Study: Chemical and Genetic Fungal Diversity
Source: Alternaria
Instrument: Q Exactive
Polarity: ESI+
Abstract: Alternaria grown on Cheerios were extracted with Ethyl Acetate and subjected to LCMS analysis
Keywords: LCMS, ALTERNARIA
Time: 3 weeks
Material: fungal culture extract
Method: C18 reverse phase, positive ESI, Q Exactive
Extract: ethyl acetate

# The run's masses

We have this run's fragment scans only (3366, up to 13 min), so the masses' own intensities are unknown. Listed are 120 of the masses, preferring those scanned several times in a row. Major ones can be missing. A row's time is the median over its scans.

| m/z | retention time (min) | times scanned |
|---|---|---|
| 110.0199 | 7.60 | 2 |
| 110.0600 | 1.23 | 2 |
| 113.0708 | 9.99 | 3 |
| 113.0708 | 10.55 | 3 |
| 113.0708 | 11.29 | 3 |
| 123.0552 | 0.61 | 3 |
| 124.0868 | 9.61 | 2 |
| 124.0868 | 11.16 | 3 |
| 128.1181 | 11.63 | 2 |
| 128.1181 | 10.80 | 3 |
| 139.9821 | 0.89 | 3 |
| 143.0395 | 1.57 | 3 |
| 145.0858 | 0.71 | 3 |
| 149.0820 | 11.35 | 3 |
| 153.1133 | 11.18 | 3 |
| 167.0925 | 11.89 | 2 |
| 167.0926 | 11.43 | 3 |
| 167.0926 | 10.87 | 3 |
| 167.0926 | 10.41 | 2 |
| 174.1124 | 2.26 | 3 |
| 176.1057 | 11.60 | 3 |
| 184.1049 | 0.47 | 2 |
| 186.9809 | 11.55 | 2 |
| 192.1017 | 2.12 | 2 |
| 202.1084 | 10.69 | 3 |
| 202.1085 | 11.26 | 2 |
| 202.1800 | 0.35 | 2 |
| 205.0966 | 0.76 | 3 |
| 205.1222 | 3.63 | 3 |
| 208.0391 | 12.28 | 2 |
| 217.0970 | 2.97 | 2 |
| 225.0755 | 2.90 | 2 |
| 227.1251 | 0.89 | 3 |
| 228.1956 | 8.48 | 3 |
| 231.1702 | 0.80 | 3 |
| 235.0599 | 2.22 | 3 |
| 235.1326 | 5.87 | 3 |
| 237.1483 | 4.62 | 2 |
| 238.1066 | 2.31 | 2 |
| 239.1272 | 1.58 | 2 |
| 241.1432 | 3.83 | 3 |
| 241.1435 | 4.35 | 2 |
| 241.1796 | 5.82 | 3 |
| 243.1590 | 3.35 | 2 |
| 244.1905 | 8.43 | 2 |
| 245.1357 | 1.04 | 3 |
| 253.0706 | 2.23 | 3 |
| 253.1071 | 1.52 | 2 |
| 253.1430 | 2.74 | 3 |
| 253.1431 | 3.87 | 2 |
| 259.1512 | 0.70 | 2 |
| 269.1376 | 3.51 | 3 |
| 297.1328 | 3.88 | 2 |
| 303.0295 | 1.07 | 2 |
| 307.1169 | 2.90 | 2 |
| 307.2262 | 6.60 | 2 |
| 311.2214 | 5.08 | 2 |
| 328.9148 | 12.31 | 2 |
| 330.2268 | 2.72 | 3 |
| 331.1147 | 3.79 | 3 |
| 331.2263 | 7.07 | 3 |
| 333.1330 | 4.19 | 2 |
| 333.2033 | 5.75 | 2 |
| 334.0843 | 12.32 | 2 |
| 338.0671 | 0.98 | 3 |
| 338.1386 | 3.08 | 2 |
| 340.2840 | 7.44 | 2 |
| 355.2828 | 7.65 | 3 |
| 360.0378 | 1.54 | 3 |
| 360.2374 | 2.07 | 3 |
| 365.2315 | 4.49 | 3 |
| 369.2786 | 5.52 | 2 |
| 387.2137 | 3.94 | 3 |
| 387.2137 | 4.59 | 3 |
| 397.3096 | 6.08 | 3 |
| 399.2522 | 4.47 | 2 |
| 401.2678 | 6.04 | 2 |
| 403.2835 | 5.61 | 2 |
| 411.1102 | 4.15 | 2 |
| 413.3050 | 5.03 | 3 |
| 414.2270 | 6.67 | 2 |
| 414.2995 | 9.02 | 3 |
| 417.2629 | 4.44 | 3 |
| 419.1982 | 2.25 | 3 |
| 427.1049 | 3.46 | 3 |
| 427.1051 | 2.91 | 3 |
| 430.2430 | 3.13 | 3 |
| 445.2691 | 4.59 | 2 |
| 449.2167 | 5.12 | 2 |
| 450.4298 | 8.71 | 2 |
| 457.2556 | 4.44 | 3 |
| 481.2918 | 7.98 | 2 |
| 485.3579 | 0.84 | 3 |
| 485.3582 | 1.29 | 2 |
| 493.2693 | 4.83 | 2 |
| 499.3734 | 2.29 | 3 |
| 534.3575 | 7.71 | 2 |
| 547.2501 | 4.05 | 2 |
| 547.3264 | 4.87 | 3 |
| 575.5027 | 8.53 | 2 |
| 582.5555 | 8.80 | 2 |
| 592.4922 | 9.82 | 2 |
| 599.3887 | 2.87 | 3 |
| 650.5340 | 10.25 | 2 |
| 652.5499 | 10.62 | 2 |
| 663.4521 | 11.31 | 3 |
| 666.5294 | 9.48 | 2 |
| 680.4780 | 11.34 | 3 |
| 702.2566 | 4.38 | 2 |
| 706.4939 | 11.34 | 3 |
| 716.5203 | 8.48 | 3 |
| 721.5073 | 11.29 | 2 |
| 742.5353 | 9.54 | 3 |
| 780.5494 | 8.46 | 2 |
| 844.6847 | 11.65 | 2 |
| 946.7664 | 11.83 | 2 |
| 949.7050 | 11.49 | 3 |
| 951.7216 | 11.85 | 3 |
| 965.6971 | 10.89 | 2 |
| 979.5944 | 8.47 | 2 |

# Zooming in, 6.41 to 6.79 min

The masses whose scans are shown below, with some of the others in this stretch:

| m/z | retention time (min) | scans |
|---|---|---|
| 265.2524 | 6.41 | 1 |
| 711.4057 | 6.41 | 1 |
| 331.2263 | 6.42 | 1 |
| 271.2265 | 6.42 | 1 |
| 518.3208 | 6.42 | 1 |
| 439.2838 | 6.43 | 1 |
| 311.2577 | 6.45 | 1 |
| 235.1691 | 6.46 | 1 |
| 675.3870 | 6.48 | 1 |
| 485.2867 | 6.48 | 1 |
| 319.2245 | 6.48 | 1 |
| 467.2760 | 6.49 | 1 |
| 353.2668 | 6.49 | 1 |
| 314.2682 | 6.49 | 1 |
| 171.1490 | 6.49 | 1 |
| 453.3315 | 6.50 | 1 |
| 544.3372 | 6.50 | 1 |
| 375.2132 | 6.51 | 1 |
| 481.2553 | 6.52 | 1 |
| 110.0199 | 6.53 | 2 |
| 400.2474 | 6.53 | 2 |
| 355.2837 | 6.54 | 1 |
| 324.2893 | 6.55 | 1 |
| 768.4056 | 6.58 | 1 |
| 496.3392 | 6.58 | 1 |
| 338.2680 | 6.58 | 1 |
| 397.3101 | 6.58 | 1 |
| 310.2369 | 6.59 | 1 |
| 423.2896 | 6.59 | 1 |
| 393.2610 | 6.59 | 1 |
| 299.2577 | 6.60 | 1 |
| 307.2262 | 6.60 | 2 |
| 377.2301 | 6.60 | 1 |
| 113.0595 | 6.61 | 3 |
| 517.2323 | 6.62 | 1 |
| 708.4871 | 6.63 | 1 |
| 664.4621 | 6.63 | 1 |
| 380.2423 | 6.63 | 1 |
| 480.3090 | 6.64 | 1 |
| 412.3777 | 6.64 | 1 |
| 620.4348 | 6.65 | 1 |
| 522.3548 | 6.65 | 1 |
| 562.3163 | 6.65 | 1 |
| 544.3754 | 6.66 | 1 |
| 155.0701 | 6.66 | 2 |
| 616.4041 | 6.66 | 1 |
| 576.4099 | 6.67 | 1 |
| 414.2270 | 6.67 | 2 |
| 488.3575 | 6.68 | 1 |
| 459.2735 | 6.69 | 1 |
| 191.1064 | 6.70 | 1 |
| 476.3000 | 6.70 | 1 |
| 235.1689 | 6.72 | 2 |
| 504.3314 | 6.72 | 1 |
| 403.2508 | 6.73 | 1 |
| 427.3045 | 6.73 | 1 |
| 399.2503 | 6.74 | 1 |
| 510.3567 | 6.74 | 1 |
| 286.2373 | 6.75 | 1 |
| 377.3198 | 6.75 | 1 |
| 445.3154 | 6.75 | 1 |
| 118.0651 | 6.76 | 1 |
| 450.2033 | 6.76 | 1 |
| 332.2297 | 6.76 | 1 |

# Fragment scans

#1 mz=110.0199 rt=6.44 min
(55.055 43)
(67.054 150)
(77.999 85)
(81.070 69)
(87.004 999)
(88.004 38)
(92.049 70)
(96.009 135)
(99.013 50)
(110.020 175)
Likely inorganic or metal-containing ion. A better scan would help confirm this. Confidence 0.89.

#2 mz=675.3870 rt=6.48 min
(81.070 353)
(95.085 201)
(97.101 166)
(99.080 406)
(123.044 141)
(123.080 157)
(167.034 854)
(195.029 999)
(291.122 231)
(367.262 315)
Small ions: 123.080 C8H11O+, 123.044 C7H7O2+, 99.080 C6H11O+, 97.101 C7H13+, 95.085 C7H11+, 81.070 C6H9+. Formula candidates: C41H55O8+ 0.31; C34H60O11P+ 0.15. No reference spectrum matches.

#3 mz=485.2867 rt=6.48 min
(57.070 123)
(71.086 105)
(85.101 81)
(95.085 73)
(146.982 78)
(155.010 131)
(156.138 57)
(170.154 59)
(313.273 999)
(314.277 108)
A weak lead: LPG 16:0, C22H45O9P, [M+H]+. Confidence 0.68.
Peak assignments:
57.070 C4H9+
71.086 C5H11+
85.101 C6H13+
95.085 C7H11+
155.010 C3H8O5P+
313.273 C19H37O3+

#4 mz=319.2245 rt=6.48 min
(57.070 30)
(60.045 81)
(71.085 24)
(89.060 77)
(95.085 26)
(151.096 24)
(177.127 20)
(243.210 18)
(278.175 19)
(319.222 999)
Composition C18H32NaO3+; not identified further. Another ion of the same compound would help confirm this. Confidence 0.95.
Peak assignments:
57.070 C4H9+
71.085 C5H11+
95.085 C7H11+
177.127 C12H17O+
243.210 C18H27+
319.222 precursor

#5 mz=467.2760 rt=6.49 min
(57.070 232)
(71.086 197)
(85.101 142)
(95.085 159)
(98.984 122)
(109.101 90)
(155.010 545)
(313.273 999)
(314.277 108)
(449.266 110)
Elutes with scan 3, and together they fit one molecule, C22H45O9P, as [M+H]+ there and [M+H-H2O]+ here. So this ion is probably C22H44O8P+.
Peak assignments:
57.070 C4H9+
71.086 C5H11+
85.101 C6H13+
95.085 C7H11+
98.984 H4O4P+
109.101 C8H13+
155.010 C3H8O5P+
313.273 C19H37O3+
449.266 C22H42O7P+ (loss of H2O)

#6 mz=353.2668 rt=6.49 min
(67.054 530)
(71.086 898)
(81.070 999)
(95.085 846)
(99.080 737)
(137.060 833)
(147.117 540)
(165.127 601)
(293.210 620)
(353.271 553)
[M+H]+ of C21H36O4. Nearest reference: MG 18:3; the fit is partial.
Peak assignments:
67.054 C5H7+
81.070 C6H9+
95.085 C7H11+
99.080 C6H11O+
147.117 C11H15+
353.271 precursor

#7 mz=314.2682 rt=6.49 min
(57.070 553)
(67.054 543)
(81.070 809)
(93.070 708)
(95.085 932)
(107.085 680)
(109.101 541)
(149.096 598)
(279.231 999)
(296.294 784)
Composition C18H36NO3+; not identified further. Confidence 1.00.
Peak assignments:
57.070 C4H9+
67.054 C5H7+
81.070 C6H9+
93.070 C7H9+
95.085 C7H11+
107.085 C8H11+
109.101 C8H13+
149.096 C10H13O+
279.231 C18H31O2+ (loss of H2O + NH3)

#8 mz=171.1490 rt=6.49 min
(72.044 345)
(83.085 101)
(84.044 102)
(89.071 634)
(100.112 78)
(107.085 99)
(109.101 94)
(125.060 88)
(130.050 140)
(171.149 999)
Likely formula C9H18N2O ([M+H]+, ion C9H19N2O+). Confidence 0.93.
Peak assignments:
72.044 C3H6NO+ (loss of C6H13N)
83.085 C6H11+ (loss of C3H8N2O)
84.044 C4H6NO+ (loss of C5H13N)
89.071 C3H9N2O+ (loss of C6H10)
100.112 C6H14N+ (loss of C3H5NO)
107.085 C8H11+
109.101 C8H13+ (loss of CH6N2O)
171.149 precursor
Structure candidates for C9H18N2O [M+H]+, most likely first:
3-Cyclohexyl-1,1-dimethylurea, CN(C)C(=O)NC1CCCCC1 0.14
something else 0.86

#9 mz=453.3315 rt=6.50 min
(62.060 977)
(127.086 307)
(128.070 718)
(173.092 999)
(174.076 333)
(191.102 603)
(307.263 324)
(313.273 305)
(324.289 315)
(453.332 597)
Likely formula C25H44N2O5 ([M+H]+, ion C25H45N2O5+). Confidence 0.98.
Peak assignments:
62.060 C2H8NO+
127.086 C6H11N2O+
128.070 C6H10NO2+
173.092 C7H13N2O3+
174.076 C7H12NO4+
191.102 C7H15N2O4+
307.263 C20H35O2+
313.273 C19H37O3+
324.289 C20H38NO2+
453.332 precursor
Structure candidates for C25H44N2O5 [M+H]+, most likely first:
CCCCCC=CCC=CCCCCCCCC(=O)OCCNC(=O)CCC(N)C(=O)O (in silico) 0.12
CCCCCC=CCC=CCCCCCCCC(=O)NC(CCC(=O)NCCO)C(=O)O (in silico) 0.03
something else 0.85

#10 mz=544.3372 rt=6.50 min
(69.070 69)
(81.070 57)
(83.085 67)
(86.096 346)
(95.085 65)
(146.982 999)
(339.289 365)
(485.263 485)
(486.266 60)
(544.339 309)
Lipid LPC 18:1 (C26H52NO7P, [M+Na]+); chains and positions are not fixed. Confidence 0.91.
Peak assignments:
69.070 C5H9+
81.070 C6H9+
83.085 C6H11+
86.096 C5H12N+
95.085 C7H11+
146.982 C2H5NaO4P+
339.289 C21H39O3+
485.263 C23H43NaO7P+ (loss of C3H9N)
544.339 precursor

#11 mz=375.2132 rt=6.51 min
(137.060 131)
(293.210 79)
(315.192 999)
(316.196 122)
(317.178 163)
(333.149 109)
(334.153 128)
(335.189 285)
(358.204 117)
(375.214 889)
Likely formula C20H32O5 ([M+Na]+, ion C20H32NaO5+). Confidence 0.95.
Peak assignments:
137.060 C8H9O2+
293.210 C18H29O3+ (loss of C2H3NaO2)
315.192 C18H28NaO3+ (loss of C2H4O2)
375.214 precursor

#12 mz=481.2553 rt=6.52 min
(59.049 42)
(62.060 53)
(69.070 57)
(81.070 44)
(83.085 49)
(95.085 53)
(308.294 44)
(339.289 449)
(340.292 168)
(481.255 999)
Composition C27H38NaO6+; not identified further. Another ion of the same compound would help confirm this.

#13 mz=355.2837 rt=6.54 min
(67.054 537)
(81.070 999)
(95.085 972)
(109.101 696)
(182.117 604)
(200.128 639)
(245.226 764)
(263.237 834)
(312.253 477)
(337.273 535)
Likely formula C21H38O4 ([M+H]+, ion C21H39O4+). Confidence 0.94.
Peak assignments:
67.054 C5H7+
81.070 C6H9+
95.085 C7H11+
109.101 C8H13+
245.226 C18H29+
263.237 C18H31O+ (loss of C3H8O3)
337.273 C21H37O3+ (loss of H2O)

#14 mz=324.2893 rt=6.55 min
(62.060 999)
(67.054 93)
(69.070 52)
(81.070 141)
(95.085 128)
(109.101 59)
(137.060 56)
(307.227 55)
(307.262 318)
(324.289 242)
Composition C20H38NO2+; not identified further. Confidence 1.00.
Peak assignments:
62.060 C2H8NO+
67.054 C5H7+
69.070 C5H9+
81.070 C6H9+
95.085 C7H11+
109.101 C8H13+
137.060 C8H9O2+
307.262 C20H35O2+ (loss of NH3)
324.289 precursor

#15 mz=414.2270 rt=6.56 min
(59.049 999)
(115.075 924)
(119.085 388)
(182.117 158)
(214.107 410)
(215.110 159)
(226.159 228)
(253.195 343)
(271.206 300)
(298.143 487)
Likely formula C24H31NO5 ([M+H]+, ion C24H32NO5+). Confidence 0.80.
Peak assignments:
59.049 C3H7O+
115.075 C6H11O2+
119.085 C9H11+
182.117 C10H16NO2+
214.107 C10H16NO4+
226.159 C16H20N+
253.195 C19H25+
271.206 C19H27O+
298.143 C18H20NO3+

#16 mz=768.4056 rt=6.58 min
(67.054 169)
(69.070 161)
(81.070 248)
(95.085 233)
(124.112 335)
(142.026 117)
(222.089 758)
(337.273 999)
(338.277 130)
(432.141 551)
Small ions: 124.112 C8H14N+, 95.085 C7H11+, 81.070 C6H9+, 69.070 C5H9+, 67.054 C5H7+. No formula scored well. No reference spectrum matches.

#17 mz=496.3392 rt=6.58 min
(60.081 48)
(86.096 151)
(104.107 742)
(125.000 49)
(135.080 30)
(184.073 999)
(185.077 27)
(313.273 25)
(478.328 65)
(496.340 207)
Fragments are those of a lysophosphatidylcholine. Mass fits LPC 16:0, C24H50NO7P, as [M+H]+. The spectrum gives chain length, not branching or attachment site.
Peak assignments:
60.081 C3H10N+
86.096 C5H12N+
104.107 C5H14NO+
125.000 C2H6O4P+
184.073 C5H15NO4P+
478.328 C24H49NO6P+ (loss of H2O)
496.340 precursor

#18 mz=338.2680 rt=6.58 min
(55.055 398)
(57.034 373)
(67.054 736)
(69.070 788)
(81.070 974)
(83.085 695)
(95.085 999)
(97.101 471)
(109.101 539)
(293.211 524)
Ion formula probably C20H36NO3+. A better scan would help confirm this. Confidence 0.87.
Peak assignments:
55.055 C4H7+
57.034 C3H5O+
67.054 C5H7+
69.070 C5H9+
81.070 C6H9+
83.085 C6H11+
95.085 C7H11+
97.101 C7H13+
109.101 C8H13+
293.211 C18H29O3+ (loss of C2H7N)

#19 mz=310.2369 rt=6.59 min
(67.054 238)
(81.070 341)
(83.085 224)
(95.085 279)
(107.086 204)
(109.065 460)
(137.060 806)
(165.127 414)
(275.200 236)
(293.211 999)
Composition C18H32NO3+; not identified further. Confidence 0.99.
Peak assignments:
67.054 C5H7+
81.070 C6H9+
83.085 C6H11+
95.085 C7H11+
107.086 C8H11+
109.065 C7H9O+
137.060 C8H9O2+
165.127 C11H17O+
275.200 C18H27O2+ (loss of H2O + NH3)
293.211 C18H29O3+ (loss of NH3)

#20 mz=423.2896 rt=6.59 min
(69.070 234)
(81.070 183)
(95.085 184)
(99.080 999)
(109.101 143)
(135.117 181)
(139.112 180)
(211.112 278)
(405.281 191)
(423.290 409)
Composition C28H39O3+; not identified further. Confidence 0.98.
Peak assignments:
69.070 C5H9+
81.070 C6H9+
95.085 C7H11+
99.080 C6H11O+
109.101 C8H13+
135.117 C10H15+
139.112 C9H15O+
211.112 C15H15O+
423.290 precursor

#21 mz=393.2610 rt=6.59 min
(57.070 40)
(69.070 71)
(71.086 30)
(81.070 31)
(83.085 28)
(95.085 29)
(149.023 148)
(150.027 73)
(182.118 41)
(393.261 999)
Ion formula probably C21H38NaO5+. A better scan would help confirm this.

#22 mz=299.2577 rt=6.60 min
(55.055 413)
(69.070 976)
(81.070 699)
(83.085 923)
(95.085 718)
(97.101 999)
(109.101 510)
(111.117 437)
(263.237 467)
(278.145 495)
Composition C18H35O3+; not identified further. Confidence 1.00.
Peak assignments:
55.055 C4H7+
69.070 C5H9+
81.070 C6H9+
83.085 C6H11+
95.085 C7H11+
97.101 C7H13+
109.101 C8H13+
111.117 C8H15+
263.237 C18H31O+ (loss of 2 H2O)

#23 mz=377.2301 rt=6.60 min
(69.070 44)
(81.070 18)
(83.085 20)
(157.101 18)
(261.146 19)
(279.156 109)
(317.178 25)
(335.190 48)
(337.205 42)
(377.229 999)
Likely formula C20H34O5 ([M+Na]+, ion C20H34NaO5+). Confidence 0.90.
Peak assignments:
69.070 C5H9+
81.070 C6H9+
83.085 C6H11+
157.101 C12H13+
261.146 C14H22NaO3+
279.156 C14H24NaO4+ (loss of C6H10O)
377.229 precursor
Structure candidates for C20H34O5 [M+Na]+, most likely first:
CCC1OC(=O)C(C)=CC(C)C(O)C(C)CCC(=O)C(C)C(O)C1C 0.07
CCC1OC(=O)C(C)C(O)C(C)C(O)C(C)CCC(=O)C(C)=CC1C 0.06
something else 0.87

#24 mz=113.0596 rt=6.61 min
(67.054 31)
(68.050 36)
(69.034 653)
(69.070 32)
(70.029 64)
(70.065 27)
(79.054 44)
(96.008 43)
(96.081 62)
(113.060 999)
[M+H-H2O]+ of C6H10O3; best candidate, uncertain: (Hydroxyethyl)methacrylate, C=C(C)C(=O)OCCO. Confidence 0.67.
Peak assignments:
67.054 C5H7+ (loss of CH2O2)
69.034 C4H5O+ (loss of C2H4O)
69.070 C5H9+ (loss of CO2)
113.060 precursor
Structure candidates for C6H10O3 [M+H-H2O]+, most likely first:
(Hydroxyethyl)methacrylate, C=C(C)C(=O)OCCO 0.67
something else 0.33

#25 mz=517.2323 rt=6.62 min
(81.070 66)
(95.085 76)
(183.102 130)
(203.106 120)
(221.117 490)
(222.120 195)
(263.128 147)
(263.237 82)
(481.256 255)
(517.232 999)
Ion formula probably C30H33N2O6+. Confidence 0.58.
Peak assignments:
81.070 C6H9+
95.085 C7H11+
183.102 C10H15O3+
203.106 C13H15O2+
221.117 C13H17O3+
263.128 C15H19O4+
517.232 precursor
Structure candidates for C30H32N2O6 [M+H]+, most likely first:
COc1cc(C(O)C(CCn2cc3cccc(C(=O)O)c3n2)OC2Cc3ccccc3C2)cc(OC)c1C 0.14
something else 0.86

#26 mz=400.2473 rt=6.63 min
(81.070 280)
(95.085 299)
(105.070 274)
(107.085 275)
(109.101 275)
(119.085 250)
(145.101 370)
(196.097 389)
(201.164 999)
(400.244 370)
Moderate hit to Altersetin, CC=CC=CC1C=CC2CC(C)CCC2C1(C)C(O)=C1C(=O)C(C(C)O)N=C1O; C24H33NO4 as [M+H]+. The formula is firmer than the structure. Alternative with the same formula: CC=CC=CC1C=CC2CC(C)CCC2C1(C)C(=O)c1c(O)[nH]c(C(C)O)c1O.
Peak assignments:
81.070 C6H9+
95.085 C7H11+
105.070 C8H9+
107.085 C8H11+
109.101 C8H13+
119.085 C9H11+
145.101 C11H13+
196.097 C10H14NO3+
201.164 C15H21+
400.244 precursor

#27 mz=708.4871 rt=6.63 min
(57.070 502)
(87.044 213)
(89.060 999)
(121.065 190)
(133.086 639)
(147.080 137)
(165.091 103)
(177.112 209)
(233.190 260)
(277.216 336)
[M+NH4]+ of C36H66O12; best candidate, uncertain: Octoxynol-11, CC(C)(C)CC(C)(C)c1ccc(OCCOCCOCCOCCOCCOCCOCCOCCOCCOCCOCCO)cc1. Confidence 0.65. Class: Benzene and substituted derivatives.
Peak assignments:
57.070 C4H9+
87.044 C4H7O2+
89.060 C4H9O2+
121.065 C8H9O+
133.086 C6H13O3+
147.080 C10H11O+
165.091 C10H13O2+
177.112 C8H17O4+
233.190 C16H25O+
277.216 C18H29O2+
Structure candidates for C36H66O12 [M+NH4]+, most likely first:
Octoxynol-11, CC(C)(C)CC(C)(C)c1ccc(OCCOCCOCCOCCOCCOCCOCCOCCOCCOCCOCCO)cc1 0.65
CCCCCCCCc1ccc(OCCOCCOCCOCCOCCOCCOCCOCCOCCOCCOCCO)cc1 0.03
something else 0.32

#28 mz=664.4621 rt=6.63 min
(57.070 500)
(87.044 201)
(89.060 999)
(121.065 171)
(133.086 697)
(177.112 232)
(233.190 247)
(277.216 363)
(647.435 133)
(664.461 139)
Composition C34H66NO11+; not identified further. Confidence 1.00. Class: Benzene and substituted derivatives.
Peak assignments:
57.070 C4H9+
87.044 C4H7O2+
89.060 C4H9O2+
121.065 C8H9O+
133.086 C6H13O3+
177.112 C8H17O4+
233.190 C16H25O+
277.216 C18H29O2+
647.435 C34H63O11+ (loss of NH3)
664.461 precursor

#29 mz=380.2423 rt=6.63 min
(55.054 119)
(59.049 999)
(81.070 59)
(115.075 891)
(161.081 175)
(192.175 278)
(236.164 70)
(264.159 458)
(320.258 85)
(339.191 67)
Composition C21H34NO5+; not identified further. Confidence 0.99.
Peak assignments:
55.054 C4H7+
59.049 C3H7O+
81.070 C6H9+
115.075 C6H11O2+
161.081 C7H13O4+
192.175 C13H22N+
236.164 C14H22NO2+
264.159 C15H22NO3+

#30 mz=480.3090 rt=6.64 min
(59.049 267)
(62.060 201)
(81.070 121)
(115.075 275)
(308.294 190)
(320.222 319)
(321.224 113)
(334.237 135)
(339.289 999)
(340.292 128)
[M+H]+ of LPE 18:1, C23H46NO7P (rule-based lipid annotation). The chain is known only by its carbons and double bonds.
Peak assignments:
59.049 C3H7O+
62.060 C2H8NO+
81.070 C6H9+
115.075 C6H11O2+
308.294 C20H38NO+
334.237 C20H32NO3+
339.289 C21H39O3+

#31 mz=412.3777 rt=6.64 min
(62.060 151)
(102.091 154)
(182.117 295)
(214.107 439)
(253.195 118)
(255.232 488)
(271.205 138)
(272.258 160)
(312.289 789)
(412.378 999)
Ion formula probably C25H50NO3+. Confidence 0.67.
Peak assignments:
62.060 C2H8NO+
102.091 C5H12NO+
182.117 C10H16NO2+
255.232 C16H31O2+
272.258 C16H34NO2+
312.289 C19H38NO2+
412.378 precursor
Structure candidates for C25H49NO3 [M+H]+, most likely first:
CCCCCCCCCCCCCC(=O)OCCN1C(C)(C)CC(O)CC1(C)C (in silico) 0.15
something else 0.85

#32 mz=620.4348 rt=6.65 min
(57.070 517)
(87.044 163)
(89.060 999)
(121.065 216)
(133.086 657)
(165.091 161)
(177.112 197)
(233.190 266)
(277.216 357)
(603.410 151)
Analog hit: Nonoxynol-9 | CCCCCCCCCc1ccc(OCCOCCOCCOCCOCCOCCOCCOCCOCCO)cc1 | [M+NH4]+ | delta -14.0157 | -CH2. So [M+NH4]+ of C32H58O10. Suggests one CH2 fewer (demethylated form or lower homolog). The formula is firmer than the structure.
Peak assignments:
57.070 C4H9+
87.044 C4H7O2+
89.060 C4H9O2+
121.065 C8H9O+
133.086 C6H13O3+
165.091 C10H13O2+
177.112 C8H17O4+
233.190 C16H25O+
277.216 C18H29O2+
603.410 C32H59O10+ (loss of NH3)

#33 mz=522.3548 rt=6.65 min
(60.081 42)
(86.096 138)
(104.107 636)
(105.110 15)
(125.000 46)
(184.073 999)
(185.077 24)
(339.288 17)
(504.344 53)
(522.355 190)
lysophosphatidylcholine; LPC 18:1; C26H52NO7P; [M+H]+.
Peak assignments:
60.081 C3H10N+
86.096 C5H12N+
104.107 C5H14NO+
125.000 C2H6O4P+
184.073 C5H15NO4P+
504.344 C26H51NO6P+ (loss of H2O)
522.355 precursor

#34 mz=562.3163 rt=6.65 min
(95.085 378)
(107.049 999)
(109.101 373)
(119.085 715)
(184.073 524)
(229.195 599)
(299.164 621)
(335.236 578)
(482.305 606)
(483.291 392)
Formula candidates: C34H44NO6+ 0.82. Assuming C34H44NO6+: fragment formulas: 482.305 C33H40NO2+, 335.236 C24H31O+, 299.164 C19H23O3+, 229.195 C17H25+, 119.085 C9H11+, 109.101 C8H13+, 107.049 C7H7O+, 95.085 C7H11+. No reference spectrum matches.

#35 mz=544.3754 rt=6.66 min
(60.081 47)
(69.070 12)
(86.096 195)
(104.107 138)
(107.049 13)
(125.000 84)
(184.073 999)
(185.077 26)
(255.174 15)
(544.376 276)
Composition C29H55NO6P+; not identified further. Confidence 0.97.
Peak assignments:
60.081 C3H10N+
86.096 C5H12N+
104.107 C5H14NO+
125.000 C2H6O4P+
184.073 C5H15NO4P+
544.376 precursor
Structure candidates for C29H55NO6P [M]+, most likely first:
CC1CC=CCCC=CCCCCCCCCCCCCC(OP(=O)(O)OCC[N+](C)(C)C)CC(=O)O1 0.11
something else 0.89

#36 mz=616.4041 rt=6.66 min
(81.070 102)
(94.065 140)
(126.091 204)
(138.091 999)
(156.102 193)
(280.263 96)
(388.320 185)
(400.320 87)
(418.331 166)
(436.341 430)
Likely formula C32H57NO10 ([M+H]+, ion C32H58NO10+). Confidence 0.89.
Peak assignments:
81.070 C6H9+
94.065 C6H8N+
126.091 C7H12NO+
138.091 C8H12NO+
156.102 C8H14NO2+
280.263 C18H34NO+
388.320 C25H42NO2+
418.331 C26H44NO3+
436.341 C26H46NO4+

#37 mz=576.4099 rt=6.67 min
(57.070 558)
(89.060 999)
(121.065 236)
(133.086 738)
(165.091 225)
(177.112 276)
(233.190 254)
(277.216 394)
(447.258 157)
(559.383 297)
Composition C30H58NO9+; not identified further. Confidence 1.00.
Peak assignments:
57.070 C4H9+
89.060 C4H9O2+
121.065 C8H9O+
133.086 C6H13O3+
165.091 C10H13O2+
177.112 C8H17O4+
233.190 C16H25O+
277.216 C18H29O2+
447.258 C22H39O9+
559.383 C30H55O9+ (loss of NH3)

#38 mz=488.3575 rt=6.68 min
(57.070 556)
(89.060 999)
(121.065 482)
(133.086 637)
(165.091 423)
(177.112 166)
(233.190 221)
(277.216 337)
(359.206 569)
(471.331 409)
Composition C26H50NO7+; not identified further. Confidence 1.00.
Peak assignments:
57.070 C4H9+
121.065 C8H9O+
165.091 C10H13O2+
233.190 C16H25O+
359.206 C18H31O7+
471.331 C26H47O7+ (loss of NH3)

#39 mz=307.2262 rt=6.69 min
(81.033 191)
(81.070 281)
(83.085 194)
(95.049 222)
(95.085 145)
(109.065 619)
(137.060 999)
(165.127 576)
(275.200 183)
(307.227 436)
Composition C19H31O3+; not identified further. Confidence 1.00.
Peak assignments:
81.033 C5H5O+
81.070 C6H9+
83.085 C6H11+
95.049 C6H7O+
95.085 C7H11+
109.065 C7H9O+
137.060 C8H9O2+
165.127 C11H17O+
275.200 C18H27O2+ (loss of CH4O)
307.227 precursor

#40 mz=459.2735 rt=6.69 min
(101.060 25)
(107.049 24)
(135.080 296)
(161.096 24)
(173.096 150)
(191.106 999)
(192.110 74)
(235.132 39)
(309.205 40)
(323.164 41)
Likely CCCCOCCOCC(O)COc1ccc(C(C)(C)c2ccc(OCC3CO3)cc2)cc1 (C27H38O6, [M+H]+). Confidence 0.71.
Peak assignments:
135.080 C9H11O+
173.096 C12H13O+
191.106 C12H15O2+ (piece *C(C)(C)c1ccc(OCC2CO2)cc1)
309.205 C18H29O4+ (piece *C(C)(C)c1ccc(OCC(O)COCCOCCCC)cc1)
Structure candidates for C27H38O6 [M+H]+, most likely first:
CCCCOCCOCC(O)COc1ccc(C(C)(C)c2ccc(OCC3CO3)cc2)cc1 0.71
something else 0.29

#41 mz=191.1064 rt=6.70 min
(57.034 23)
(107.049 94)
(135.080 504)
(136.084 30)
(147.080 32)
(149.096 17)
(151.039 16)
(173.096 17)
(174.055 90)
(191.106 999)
Composition C12H15O2+; not identified further. Confidence 1.00.
Peak assignments:
57.034 C3H5O+
107.049 C7H7O+ (loss of C5H8O)
135.080 C9H11O+ (loss of C3H4O)
147.080 C10H11O+ (loss of C2H4O)
191.106 precursor

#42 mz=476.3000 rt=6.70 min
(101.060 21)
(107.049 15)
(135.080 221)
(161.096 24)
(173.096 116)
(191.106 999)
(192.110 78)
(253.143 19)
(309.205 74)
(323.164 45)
Comes out with scan 40, and together they fit one molecule, C27H38O6, as [M+H]+ there and [M+NH4]+ here. Likely CCCCOCCOCC(O)COc1ccc(C(C)(C)c2ccc(OCC3CO3)cc2)cc1 (C27H38O6, [M+NH4]+). Confidence 0.78.
Peak assignments:
135.080 C9H11O+
173.096 C12H13O+
191.106 C12H15O2+ (piece *C(C)(C)c1ccc(OCC2CO2)cc1)
309.205 C18H29O4+ (piece *C(C)(C)c1ccc(OCC(O)COCCOCCCC)cc1)
Structure candidates for C27H38O6 [M+NH4]+, most likely first:
CCCCOCCOCC(O)COc1ccc(C(C)(C)c2ccc(OCC3CO3)cc2)cc1 0.78
something else 0.22

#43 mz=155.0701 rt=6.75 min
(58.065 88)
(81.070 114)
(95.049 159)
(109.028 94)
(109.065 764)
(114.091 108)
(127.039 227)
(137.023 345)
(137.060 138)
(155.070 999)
Likely formula C8H10O3 ([M+H]+, ion C8H11O3+). Confidence 0.84.
Peak assignments:
81.070 C6H9+ (loss of C2H2O3)
95.049 C6H7O+ (loss of C2H4O2)
109.028 C6H5O2+ (loss of C2H6O)
109.065 C7H9O+ (loss of CH2O2)
127.039 C6H7O3+ (loss of C2H4)
137.060 C8H9O2+ (loss of H2O)
155.070 precursor

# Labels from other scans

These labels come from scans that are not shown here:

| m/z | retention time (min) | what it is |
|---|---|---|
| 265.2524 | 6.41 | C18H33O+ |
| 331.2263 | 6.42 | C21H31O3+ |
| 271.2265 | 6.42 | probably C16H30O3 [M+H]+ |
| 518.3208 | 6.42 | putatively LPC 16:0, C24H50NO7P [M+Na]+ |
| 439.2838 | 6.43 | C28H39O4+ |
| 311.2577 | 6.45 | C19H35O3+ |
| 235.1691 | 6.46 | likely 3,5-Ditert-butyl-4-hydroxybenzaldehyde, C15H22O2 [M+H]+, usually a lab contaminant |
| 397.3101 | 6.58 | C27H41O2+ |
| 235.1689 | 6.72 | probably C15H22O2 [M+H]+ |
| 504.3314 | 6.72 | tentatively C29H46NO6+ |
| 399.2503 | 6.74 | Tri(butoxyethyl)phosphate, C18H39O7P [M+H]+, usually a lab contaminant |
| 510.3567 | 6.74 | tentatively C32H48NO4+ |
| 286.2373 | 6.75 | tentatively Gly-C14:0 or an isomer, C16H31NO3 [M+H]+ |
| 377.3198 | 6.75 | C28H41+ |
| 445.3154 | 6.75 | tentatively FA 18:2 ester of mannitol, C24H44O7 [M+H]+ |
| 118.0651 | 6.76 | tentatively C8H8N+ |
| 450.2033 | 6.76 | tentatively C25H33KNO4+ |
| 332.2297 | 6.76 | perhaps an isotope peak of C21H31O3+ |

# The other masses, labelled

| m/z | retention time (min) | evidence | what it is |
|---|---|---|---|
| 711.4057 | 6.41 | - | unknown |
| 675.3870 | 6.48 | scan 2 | unknown |
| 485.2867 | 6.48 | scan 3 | tentatively LPG 16:0, C22H45O9P [M+H]+ |
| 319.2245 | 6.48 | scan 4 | probably C18H32NaO3+ |
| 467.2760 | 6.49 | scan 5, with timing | probably [M+H-H2O]+ of the molecule that gives 485.2867 (tentatively LPG 16:0) |
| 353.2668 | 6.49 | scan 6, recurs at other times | tentatively MG 18:3 or an isomer, C21H36O4 [M+H]+ (perhaps background, or a peak's tail) |
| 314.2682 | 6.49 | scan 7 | C18H36NO3+ |
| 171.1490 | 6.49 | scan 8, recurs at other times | probably C9H18N2O [M+H]+ (perhaps background, or a peak's tail) |
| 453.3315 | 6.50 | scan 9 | probably C25H44N2O5 [M+H]+ |
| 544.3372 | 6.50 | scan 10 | LPC 18:1, C26H52NO7P [M+Na]+ |
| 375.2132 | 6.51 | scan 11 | probably C20H32O5 [M+Na]+ |
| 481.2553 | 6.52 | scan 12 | probably C27H38NaO6+ |
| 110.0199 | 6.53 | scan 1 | probably an inorganic or metal-containing ion |
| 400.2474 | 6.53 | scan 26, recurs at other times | tentatively Altersetin or an isomer, C24H33NO4 [M+H]+ (perhaps background, or a peak's tail) |
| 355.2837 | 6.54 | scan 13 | probably C21H38O4 [M+H]+ |
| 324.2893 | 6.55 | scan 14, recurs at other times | C20H38NO2+ (perhaps background, or a peak's tail) |
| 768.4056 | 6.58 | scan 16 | unknown |
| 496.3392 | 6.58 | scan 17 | LPC 16:0, C24H50NO7P [M+H]+ |
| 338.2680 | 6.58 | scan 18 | tentatively C20H36NO3+ |
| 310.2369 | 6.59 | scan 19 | C18H32NO3+ |
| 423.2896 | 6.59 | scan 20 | C28H39O3+ |
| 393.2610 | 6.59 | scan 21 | tentatively C21H38NaO5+ |
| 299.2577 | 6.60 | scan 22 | C18H35O3+ |
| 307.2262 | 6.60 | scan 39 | C19H31O3+ |
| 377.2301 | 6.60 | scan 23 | probably C20H34O5 [M+Na]+ |
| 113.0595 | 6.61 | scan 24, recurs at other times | tentatively (Hydroxyethyl)methacrylate, C6H10O3 [M+H-H2O]+, usually a lab contaminant (perhaps background, or a peak's tail) |
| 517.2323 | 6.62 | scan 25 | tentatively C30H33N2O6+ |
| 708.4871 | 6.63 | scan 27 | tentatively Octoxynol-11, C36H66O12 [M+NH4]+, usually a lab contaminant |
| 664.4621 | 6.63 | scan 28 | C34H66NO11+ |
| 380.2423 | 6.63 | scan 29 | C21H34NO5+ |
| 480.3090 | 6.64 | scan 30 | LPE 18:1, C23H46NO7P [M+H]+ |
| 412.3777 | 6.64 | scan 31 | tentatively C25H50NO3+ |
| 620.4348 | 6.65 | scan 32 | probably C32H58O10 [M+NH4]+ |
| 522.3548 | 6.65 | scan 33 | LPC 18:1, C26H52NO7P [M+H]+ |
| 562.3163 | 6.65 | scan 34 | unknown |
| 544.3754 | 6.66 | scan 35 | C29H55NO6P+ |
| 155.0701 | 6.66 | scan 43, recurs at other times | probably C8H10O3 [M+H]+ (perhaps background, or a peak's tail) |
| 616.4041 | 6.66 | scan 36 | probably C32H57NO10 [M+H]+ |
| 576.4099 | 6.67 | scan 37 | C30H58NO9+ |
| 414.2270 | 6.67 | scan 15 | probably C24H31NO5 [M+H]+ |
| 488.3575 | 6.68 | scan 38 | C26H50NO7+ |
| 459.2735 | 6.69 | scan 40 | likely CCCCOCCOCC(O)COc1ccc(C(C)(C)c2ccc(OCC3CO3)cc2)cc1, C27H38O6 [M+H]+, usually a lab contaminant |
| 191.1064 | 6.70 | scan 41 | C12H15O2+ |
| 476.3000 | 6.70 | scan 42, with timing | probably [M+NH4]+ of the molecule that gives 459.2735 (C27H38O6), usually a lab contaminant |
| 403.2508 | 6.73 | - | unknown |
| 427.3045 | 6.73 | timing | probably [M+H-H2O]+ of the molecule that gives 445.3154 (tentatively FA 18:2 ester of mannitol) |

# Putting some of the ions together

- At 6.48 min, 2 masses probably come from one molecule, tentatively LPG 16:0 (C22H45O9P): 485.2867 [M+H]+ and 467.2760 [M+H-H2O]+.
- At 6.69 min, 2 masses probably come from one molecule, likely CCCCOCCOCC(O)COc1ccc(C(C)(C)c2ccc(OCC3CO3)cc2)cc1 (C27H38O6), usually a lab contaminant: 459.2735 [M+H]+ and 476.3000 [M+NH4]+.
- At 6.75 min, 2 masses probably come from one molecule, tentatively FA 18:2 ester of mannitol (C24H44O7): 445.3154 [M+H]+ and 427.3045 [M+H-H2O]+.